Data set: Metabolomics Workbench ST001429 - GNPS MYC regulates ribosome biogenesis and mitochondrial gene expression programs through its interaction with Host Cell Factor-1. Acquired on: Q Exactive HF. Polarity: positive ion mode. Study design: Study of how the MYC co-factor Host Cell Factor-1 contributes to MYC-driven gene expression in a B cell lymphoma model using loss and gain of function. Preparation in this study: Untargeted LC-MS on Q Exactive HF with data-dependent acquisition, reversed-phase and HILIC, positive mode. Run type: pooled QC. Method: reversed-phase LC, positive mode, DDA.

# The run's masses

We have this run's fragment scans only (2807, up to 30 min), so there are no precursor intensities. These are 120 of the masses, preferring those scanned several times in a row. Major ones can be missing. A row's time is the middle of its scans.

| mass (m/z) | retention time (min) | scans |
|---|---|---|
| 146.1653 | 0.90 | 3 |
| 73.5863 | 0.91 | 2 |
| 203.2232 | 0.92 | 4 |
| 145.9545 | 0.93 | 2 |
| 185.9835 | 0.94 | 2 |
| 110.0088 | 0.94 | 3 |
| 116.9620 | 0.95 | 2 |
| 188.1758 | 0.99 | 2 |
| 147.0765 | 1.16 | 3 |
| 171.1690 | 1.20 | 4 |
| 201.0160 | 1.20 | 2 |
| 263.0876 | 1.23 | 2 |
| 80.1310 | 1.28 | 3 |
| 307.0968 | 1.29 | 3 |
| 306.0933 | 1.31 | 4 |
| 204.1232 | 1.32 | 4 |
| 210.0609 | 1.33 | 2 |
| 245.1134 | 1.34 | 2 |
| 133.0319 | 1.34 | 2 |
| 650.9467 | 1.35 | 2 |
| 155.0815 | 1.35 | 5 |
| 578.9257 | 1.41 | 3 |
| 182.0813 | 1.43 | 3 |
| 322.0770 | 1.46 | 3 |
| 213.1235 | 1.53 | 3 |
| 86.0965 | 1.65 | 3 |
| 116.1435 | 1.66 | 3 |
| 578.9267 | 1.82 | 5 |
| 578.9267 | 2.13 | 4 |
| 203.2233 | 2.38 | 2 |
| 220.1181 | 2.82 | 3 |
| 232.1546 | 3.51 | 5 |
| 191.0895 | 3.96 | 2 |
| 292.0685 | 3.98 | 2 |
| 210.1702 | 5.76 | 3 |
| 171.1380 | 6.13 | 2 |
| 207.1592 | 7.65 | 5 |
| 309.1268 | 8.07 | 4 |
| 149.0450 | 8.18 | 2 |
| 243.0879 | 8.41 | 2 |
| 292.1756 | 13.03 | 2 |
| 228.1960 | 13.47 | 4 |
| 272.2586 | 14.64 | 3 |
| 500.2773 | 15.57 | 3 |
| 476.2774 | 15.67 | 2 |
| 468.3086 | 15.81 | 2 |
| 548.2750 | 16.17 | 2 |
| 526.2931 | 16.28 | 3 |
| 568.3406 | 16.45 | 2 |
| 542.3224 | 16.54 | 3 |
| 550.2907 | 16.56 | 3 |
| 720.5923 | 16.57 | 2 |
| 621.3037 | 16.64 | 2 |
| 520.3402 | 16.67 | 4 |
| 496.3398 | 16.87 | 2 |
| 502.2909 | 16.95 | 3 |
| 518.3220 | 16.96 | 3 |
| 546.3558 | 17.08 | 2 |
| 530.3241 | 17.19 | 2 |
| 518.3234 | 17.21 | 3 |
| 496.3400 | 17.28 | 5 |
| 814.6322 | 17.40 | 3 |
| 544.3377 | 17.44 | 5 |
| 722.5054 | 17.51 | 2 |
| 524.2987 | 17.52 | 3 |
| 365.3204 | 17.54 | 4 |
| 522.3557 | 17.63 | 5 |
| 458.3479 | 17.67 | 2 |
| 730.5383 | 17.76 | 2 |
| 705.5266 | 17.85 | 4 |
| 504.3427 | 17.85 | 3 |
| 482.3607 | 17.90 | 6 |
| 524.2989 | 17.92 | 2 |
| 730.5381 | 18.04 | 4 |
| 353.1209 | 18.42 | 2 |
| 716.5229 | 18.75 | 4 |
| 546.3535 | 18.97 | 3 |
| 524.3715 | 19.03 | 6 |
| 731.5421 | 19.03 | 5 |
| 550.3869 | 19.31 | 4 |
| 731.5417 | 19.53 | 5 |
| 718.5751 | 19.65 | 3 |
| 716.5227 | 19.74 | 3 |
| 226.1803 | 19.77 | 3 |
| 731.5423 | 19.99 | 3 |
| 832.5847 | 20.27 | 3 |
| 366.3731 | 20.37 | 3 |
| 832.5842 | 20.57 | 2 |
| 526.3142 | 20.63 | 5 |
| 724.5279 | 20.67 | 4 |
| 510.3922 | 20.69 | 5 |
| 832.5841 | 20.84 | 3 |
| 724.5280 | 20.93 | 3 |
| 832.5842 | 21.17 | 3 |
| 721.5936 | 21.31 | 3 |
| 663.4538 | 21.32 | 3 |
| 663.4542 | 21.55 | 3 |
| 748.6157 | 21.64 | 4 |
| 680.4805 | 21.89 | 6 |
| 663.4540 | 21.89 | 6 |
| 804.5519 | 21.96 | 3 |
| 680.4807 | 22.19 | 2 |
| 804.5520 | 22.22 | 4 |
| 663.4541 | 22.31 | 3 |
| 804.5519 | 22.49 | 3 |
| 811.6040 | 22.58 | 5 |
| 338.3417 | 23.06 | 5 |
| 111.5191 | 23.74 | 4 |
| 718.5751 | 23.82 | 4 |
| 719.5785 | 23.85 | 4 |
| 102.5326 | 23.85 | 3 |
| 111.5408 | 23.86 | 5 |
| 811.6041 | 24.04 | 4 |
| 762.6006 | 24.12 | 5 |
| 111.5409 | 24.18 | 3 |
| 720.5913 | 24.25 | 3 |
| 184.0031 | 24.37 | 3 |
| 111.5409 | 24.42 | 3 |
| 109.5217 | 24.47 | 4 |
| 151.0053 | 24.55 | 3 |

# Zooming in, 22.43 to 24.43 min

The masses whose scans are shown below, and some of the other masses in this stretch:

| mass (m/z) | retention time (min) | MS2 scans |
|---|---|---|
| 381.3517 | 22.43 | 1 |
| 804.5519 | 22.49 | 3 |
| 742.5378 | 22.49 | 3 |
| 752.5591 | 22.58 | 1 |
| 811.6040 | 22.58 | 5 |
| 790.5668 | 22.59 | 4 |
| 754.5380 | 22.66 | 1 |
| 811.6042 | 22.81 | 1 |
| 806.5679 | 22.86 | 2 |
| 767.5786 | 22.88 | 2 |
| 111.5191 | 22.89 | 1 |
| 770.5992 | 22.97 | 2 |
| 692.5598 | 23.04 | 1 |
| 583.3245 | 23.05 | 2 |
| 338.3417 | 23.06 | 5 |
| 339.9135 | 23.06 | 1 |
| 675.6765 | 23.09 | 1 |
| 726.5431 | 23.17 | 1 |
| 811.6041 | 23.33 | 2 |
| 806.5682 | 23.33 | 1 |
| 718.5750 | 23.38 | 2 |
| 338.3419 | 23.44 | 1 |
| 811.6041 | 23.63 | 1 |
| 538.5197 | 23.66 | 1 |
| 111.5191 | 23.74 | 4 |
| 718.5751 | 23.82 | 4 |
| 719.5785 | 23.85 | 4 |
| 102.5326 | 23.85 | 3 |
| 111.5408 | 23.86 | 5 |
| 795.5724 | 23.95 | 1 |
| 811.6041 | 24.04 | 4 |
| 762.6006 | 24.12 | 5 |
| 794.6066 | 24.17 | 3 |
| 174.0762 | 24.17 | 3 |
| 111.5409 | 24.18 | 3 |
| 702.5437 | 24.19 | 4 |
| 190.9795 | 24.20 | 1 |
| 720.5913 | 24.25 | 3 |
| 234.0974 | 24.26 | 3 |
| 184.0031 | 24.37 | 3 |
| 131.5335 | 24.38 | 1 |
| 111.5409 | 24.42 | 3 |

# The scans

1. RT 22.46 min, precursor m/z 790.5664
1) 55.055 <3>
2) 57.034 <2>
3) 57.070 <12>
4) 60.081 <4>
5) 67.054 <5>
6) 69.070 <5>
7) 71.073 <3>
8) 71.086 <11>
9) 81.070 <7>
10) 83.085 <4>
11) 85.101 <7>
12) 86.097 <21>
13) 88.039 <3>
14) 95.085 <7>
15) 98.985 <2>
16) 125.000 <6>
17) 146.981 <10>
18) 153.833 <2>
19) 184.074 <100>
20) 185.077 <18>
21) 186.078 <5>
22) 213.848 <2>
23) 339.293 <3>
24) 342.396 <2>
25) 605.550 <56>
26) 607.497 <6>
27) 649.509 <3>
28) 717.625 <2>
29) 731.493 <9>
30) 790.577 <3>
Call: Low-mass fragments fit 95.085 C7H11+, 86.097 C5H12N+, 85.101 C6H13+, 81.070 C6H9+, 71.086 C5H11+, 69.070 C5H9+, 57.070 C4H9+. No confident formula. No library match.

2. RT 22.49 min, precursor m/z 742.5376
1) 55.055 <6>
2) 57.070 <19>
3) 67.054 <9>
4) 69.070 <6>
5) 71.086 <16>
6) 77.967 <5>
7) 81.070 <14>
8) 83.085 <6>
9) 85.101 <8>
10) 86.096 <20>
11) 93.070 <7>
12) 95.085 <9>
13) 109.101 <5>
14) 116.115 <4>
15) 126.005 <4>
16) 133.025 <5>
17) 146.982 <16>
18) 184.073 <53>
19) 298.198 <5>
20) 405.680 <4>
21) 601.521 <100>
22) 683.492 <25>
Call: Tentative composition C41H77NO8P+. Likely class: Glycerophospholipids.
Peak formulas, by exact mass: 55.055: C4H7+; 57.070: C4H9+; 67.054: C5H7+; 69.070: C5H9+; 71.086: C5H11+; 81.070: C6H9+; 83.085: C6H11+; 85.101: C6H13+; 86.096: C5H12N+; 93.070: C7H9+; 95.085: C7H11+; 109.101: C8H13+; 184.073: C5H15NO4P+; 601.521: C39H69O4+

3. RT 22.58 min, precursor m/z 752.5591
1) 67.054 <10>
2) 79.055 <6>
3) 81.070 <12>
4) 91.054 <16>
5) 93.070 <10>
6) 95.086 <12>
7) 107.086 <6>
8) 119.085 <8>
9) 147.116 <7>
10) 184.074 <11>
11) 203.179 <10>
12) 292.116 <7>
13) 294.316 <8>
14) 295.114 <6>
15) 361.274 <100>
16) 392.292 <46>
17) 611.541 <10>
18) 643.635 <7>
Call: The ion is C43H79NO7P+. Likely class: Glycerophospholipids.
Peak formulas, by exact mass: 67.054: C5H7+; 79.055: C6H7+; 81.070: C6H9+; 91.054: C7H7+; 93.070: C7H9+; 95.086: C7H11+; 107.086: C8H11+; 119.085: C9H11+; 147.116: C11H15+; 184.074: C5H15NO4P+; 203.179: C15H23+; 294.316: C20H40N+; 361.274: C23H37O3+; 392.292: C20H43NO4P+; 611.541: C41H71O3+

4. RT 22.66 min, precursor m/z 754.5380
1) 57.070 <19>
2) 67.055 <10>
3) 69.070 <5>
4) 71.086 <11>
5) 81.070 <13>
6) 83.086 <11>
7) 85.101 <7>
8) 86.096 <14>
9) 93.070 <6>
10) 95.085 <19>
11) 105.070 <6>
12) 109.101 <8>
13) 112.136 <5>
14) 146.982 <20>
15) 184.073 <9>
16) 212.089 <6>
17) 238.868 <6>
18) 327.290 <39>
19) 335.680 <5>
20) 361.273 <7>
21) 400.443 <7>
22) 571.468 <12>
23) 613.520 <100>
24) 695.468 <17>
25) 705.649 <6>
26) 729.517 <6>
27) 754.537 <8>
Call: Tentative composition C42H77NO8P+. Likely class: Glycerophospholipids.
Peak formulas, by exact mass: 57.070: C4H9+; 67.055: C5H7+; 69.070: C5H9+; 71.086: C5H11+; 81.070: C6H9+; 83.086: C6H11+; 85.101: C6H13+; 86.096: C5H12N+; 93.070: C7H9+; 95.085: C7H11+; 105.070: C8H9+; 109.101: C8H13+; 184.073: C5H15NO4P+; 327.290: C20H39O3+; 361.273: C23H37O3+; 613.520: C40H69O4+; 754.537: precursor

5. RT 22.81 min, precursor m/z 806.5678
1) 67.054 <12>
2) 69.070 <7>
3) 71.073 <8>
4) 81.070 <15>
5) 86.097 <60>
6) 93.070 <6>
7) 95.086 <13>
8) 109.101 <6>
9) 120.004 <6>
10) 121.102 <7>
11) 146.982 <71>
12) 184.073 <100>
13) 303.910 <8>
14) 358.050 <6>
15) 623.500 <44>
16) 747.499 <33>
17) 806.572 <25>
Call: Tentative composition C44H82NNaO8P+. Likely class: Glycerophospholipids. This scan alone may not settle the call.
Peak formulas, by exact mass: 67.054: C5H7+; 69.070: C5H9+; 81.070: C6H9+; 86.097: C5H12N+; 93.070: C7H9+; 95.086: C7H11+; 109.101: C8H13+; 121.102: C9H13+; 146.982: C2H5NaO4P+; 806.572: precursor

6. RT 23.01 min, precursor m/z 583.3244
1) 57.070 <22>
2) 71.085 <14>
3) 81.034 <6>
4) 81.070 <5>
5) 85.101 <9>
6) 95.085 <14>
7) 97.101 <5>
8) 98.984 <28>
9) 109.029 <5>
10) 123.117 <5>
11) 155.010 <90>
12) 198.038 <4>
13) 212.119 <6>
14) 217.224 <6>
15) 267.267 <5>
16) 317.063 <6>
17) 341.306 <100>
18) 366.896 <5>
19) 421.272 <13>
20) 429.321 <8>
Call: Probably LPI 18:0, C27H53O12P, as [M+H-H2O]+.
Peak formulas, by exact mass: 57.070: C4H9+; 71.085: C5H11+; 81.034: C5H5O+; 81.070: C6H9+; 85.101: C6H13+; 95.085: C7H11+; 97.101: C7H13+; 98.984: H4O4P+; 109.029: C6H5O2+; 123.117: C9H15+; 155.010: C3H8O5P+; 317.063: C9H18O10P+; 341.306: C21H41O3+; 421.272: C21H42O6P+; 429.321: C24H45O6+

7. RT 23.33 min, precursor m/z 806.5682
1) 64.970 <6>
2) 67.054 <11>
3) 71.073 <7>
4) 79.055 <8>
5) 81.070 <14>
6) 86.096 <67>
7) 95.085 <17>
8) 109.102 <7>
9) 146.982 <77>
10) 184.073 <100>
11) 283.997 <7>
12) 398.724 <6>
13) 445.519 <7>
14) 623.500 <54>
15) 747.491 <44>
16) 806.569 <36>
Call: Tentative composition C44H82NNaO8P+. Likely class: Glycerophospholipids.
Peak formulas, by exact mass: 67.054: C5H7+; 79.055: C6H7+; 81.070: C6H9+; 86.096: C5H12N+; 95.085: C7H11+; 109.102: C8H13+; 146.982: C2H5NaO4P+; 806.569: precursor

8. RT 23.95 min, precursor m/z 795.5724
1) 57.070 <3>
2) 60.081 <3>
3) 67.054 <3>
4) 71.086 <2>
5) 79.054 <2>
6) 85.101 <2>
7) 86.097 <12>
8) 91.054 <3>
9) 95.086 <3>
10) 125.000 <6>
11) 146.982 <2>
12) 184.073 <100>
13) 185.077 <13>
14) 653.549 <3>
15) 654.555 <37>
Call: The ion is C45H81NO8P+. Likely class: Glycerophospholipids. The selected precursor is its M+1 isotope peak.

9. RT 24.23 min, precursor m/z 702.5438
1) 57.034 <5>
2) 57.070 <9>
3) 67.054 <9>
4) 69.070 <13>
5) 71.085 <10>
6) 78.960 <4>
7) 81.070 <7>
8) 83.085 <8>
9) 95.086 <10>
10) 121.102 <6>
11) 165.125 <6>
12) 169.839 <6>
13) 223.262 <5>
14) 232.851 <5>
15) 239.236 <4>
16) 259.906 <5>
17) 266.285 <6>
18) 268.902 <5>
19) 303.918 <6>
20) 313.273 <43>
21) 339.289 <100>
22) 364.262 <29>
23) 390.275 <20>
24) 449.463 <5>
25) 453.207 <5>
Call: [M+H]+ of C39H76NO7P. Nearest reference: PE O-34:2; the fit is partial. Belongs to ether phosphatidylethanolamine.
Peak formulas, by exact mass: 95.086: C7H11+; 121.102: C9H13+; 266.285: C18H36N+; 313.273: C19H37O3+; 339.289: C21H39O3+; 364.262: C18H39NO4P+

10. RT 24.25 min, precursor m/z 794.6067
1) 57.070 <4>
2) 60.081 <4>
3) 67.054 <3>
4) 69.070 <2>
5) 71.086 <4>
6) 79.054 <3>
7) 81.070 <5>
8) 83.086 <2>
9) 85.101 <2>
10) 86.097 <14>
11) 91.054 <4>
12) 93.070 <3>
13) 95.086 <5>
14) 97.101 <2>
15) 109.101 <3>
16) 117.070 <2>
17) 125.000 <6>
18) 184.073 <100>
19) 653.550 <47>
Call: ether phosphatidylcholine; PC O-38:5; C46H84NO7P; [M+H]+.
Peak formulas, by exact mass: 57.070: C4H9+; 71.086: C5H11+; 81.070: C6H9+; 86.097: C5H12N+; 95.086: C7H11+; 125.000: C2H6O4P+; 184.073: C5H15NO4P+

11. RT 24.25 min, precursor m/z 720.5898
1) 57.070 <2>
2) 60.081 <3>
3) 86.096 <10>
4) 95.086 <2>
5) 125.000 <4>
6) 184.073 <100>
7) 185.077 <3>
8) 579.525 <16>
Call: [M+H]+ of PC O-32:0, C40H82NO7P (rule-based lipid annotation).
Peak formulas, by exact mass: 86.096: C5H12N+; 184.073: C5H15NO4P+

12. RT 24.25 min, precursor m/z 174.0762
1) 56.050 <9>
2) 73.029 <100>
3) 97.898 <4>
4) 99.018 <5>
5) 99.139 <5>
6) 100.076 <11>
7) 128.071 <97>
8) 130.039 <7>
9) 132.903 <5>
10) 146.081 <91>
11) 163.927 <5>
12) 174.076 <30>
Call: The ion is C7H12NO4+.
Peak formulas, by exact mass: 56.050: C3H6N+; 73.029: C3H5O2+; 100.076: C5H10NO+; 128.071: C6H10NO2+; 146.081: C6H12NO3+; 174.076: precursor

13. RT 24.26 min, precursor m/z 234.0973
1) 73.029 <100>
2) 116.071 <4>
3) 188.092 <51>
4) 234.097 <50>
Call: The ion is C9H16NO6+. Likely class: Carboxylic acids and derivatives.
Peak formulas, by exact mass: 73.029: C3H5O2+; 188.092: C8H14NO4+; 234.097: precursor
Candidates for C9H15NO6 [M+H]+, with the chance of each: 2-[bis(2-formyloxyethyl)amino]ethyl formate, O=COCCN(CCOC=O)CCOC=O: 0.42; 3-[bis(2-formyloxyethyl)amino]propanoic acid, O=COCCN(CCOC=O)CCC(=O)O: 0.05; 3-[bis(2-carboxyethyl)amino]propanoic acid, O=C(O)CCN(CCC(=O)O)CCC(=O)O: 0.04; something else: 0.49

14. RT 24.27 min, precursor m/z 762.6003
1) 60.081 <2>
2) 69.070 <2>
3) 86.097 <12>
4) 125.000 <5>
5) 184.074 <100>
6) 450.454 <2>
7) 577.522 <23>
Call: phosphatidylcholine; PC 34:0; C42H84NO8P; [M+H]+.
Peak formulas, by exact mass: 86.097: C5H12N+; 125.000: C2H6O4P+; 184.074: C5H15NO4P+; 577.522: C40H67NO+•

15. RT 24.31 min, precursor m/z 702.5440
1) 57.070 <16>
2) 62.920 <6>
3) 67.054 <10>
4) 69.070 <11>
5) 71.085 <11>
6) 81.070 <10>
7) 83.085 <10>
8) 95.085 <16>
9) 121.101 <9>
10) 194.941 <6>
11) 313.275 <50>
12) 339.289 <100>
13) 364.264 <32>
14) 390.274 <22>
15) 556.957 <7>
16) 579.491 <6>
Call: The ion is C39H77NO7P+. Likely class: Glycerophospholipids.
Peak formulas, by exact mass: 57.070: C4H9+; 67.054: C5H7+; 69.070: C5H9+; 71.085: C5H11+; 81.070: C6H9+; 83.085: C6H11+; 95.085: C7H11+; 121.101: C9H13+; 313.275: C19H37O3+; 339.289: C21H39O3+; 364.264: C25H34NO+; 579.491: C36H68O3P+

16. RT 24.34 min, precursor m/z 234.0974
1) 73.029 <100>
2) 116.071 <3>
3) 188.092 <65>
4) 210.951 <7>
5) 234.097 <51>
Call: The ion is C9H16NO6+. Likely class: Carboxylic acids and derivatives.
Peak formulas, by exact mass: 73.029: C3H5O2+; 188.092: C8H14NO4+; 234.097: precursor
Candidates for C9H15NO6 [M+H]+, with the chance of each: 2-[bis(2-formyloxyethyl)amino]ethyl formate, O=COCCN(CCOC=O)CCOC=O: 0.42; 3-[bis(2-formyloxyethyl)amino]propanoic acid, O=COCCN(CCOC=O)CCC(=O)O: 0.05; 3-[bis(2-carboxyethyl)amino]propanoic acid, O=C(O)CCN(CCC(=O)O)CCC(=O)O: 0.04; something else: 0.49

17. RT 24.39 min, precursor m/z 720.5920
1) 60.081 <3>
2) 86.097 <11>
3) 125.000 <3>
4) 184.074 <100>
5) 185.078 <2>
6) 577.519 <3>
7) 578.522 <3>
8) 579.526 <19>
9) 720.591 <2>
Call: Level 3: PC O-32:0 | C40H82NO7P | [M+H]+.
Peak formulas, by exact mass: 86.097: C5H12N+; 184.074: C5H15NO4P+; 720.591: precursor

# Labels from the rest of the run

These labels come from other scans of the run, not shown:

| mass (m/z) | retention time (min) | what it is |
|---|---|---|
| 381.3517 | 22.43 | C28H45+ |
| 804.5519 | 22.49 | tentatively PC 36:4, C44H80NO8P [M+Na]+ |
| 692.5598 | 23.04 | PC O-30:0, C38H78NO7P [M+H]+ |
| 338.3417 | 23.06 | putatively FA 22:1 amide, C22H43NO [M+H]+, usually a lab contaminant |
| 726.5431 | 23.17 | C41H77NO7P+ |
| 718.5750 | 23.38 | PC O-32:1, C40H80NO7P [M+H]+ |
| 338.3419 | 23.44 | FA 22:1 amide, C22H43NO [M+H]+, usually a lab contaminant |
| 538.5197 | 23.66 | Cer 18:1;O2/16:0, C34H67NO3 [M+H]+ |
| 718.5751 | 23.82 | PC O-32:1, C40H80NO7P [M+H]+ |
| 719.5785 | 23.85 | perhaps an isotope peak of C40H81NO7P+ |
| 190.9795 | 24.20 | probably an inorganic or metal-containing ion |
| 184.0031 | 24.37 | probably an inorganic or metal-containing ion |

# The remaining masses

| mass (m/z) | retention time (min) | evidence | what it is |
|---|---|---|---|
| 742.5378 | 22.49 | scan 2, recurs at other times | tentatively C41H77NO8P+ (perhaps background, or a peak's tail) |
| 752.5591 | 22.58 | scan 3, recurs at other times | C43H79NO7P+ (perhaps background, or a peak's tail) |
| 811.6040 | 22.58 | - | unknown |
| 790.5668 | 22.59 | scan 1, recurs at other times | unknown (perhaps background, or a peak's tail) |
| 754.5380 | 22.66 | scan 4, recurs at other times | tentatively C42H77NO8P+ (perhaps background, or a peak's tail) |
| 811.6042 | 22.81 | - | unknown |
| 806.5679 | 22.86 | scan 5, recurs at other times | tentatively C44H82NNaO8P+ (perhaps background, or a peak's tail) |
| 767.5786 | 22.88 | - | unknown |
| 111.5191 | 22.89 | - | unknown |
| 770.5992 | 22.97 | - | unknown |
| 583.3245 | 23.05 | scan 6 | likely LPI 18:0, C27H53O12P [M+H-H2O]+ |
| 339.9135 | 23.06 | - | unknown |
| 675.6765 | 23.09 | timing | probably [2M+H]+ of the molecule that gives 338.3417 (putatively FA 22:1 amide), usually a lab contaminant |
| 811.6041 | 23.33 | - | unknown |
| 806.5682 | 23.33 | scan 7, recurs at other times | tentatively C44H82NNaO8P+ (perhaps background, or a peak's tail) |
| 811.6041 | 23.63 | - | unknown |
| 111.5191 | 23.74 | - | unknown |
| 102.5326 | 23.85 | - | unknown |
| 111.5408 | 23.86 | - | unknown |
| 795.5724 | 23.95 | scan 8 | perhaps an isotope peak of C45H81NO8P+ |
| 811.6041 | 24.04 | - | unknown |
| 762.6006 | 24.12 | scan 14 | PC 34:0, C42H84NO8P [M+H]+ |
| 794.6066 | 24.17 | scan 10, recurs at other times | PC O-38:5, C46H84NO7P [M+H]+ (perhaps background, or a peak's tail) |
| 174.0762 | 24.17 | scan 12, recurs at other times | C7H12NO4+ (perhaps background, or a peak's tail) |
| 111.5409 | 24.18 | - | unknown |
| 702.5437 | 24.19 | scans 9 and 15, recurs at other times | tentatively PE O-34:2 or an isomer, C39H76NO7P [M+H]+ (perhaps background, or a peak's tail) |
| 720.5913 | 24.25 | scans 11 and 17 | PC O-32:0, C40H82NO7P [M+H]+ |
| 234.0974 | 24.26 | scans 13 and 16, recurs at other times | C9H16NO6+ (perhaps background, or a peak's tail) |
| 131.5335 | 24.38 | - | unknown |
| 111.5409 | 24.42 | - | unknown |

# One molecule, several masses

- At 23.06 min, 2 masses probably come from one molecule, putatively FA 22:1 amide (C22H43NO), usually a lab contaminant: 338.3417 [M+H]+ and 675.6765 [2M+H]+.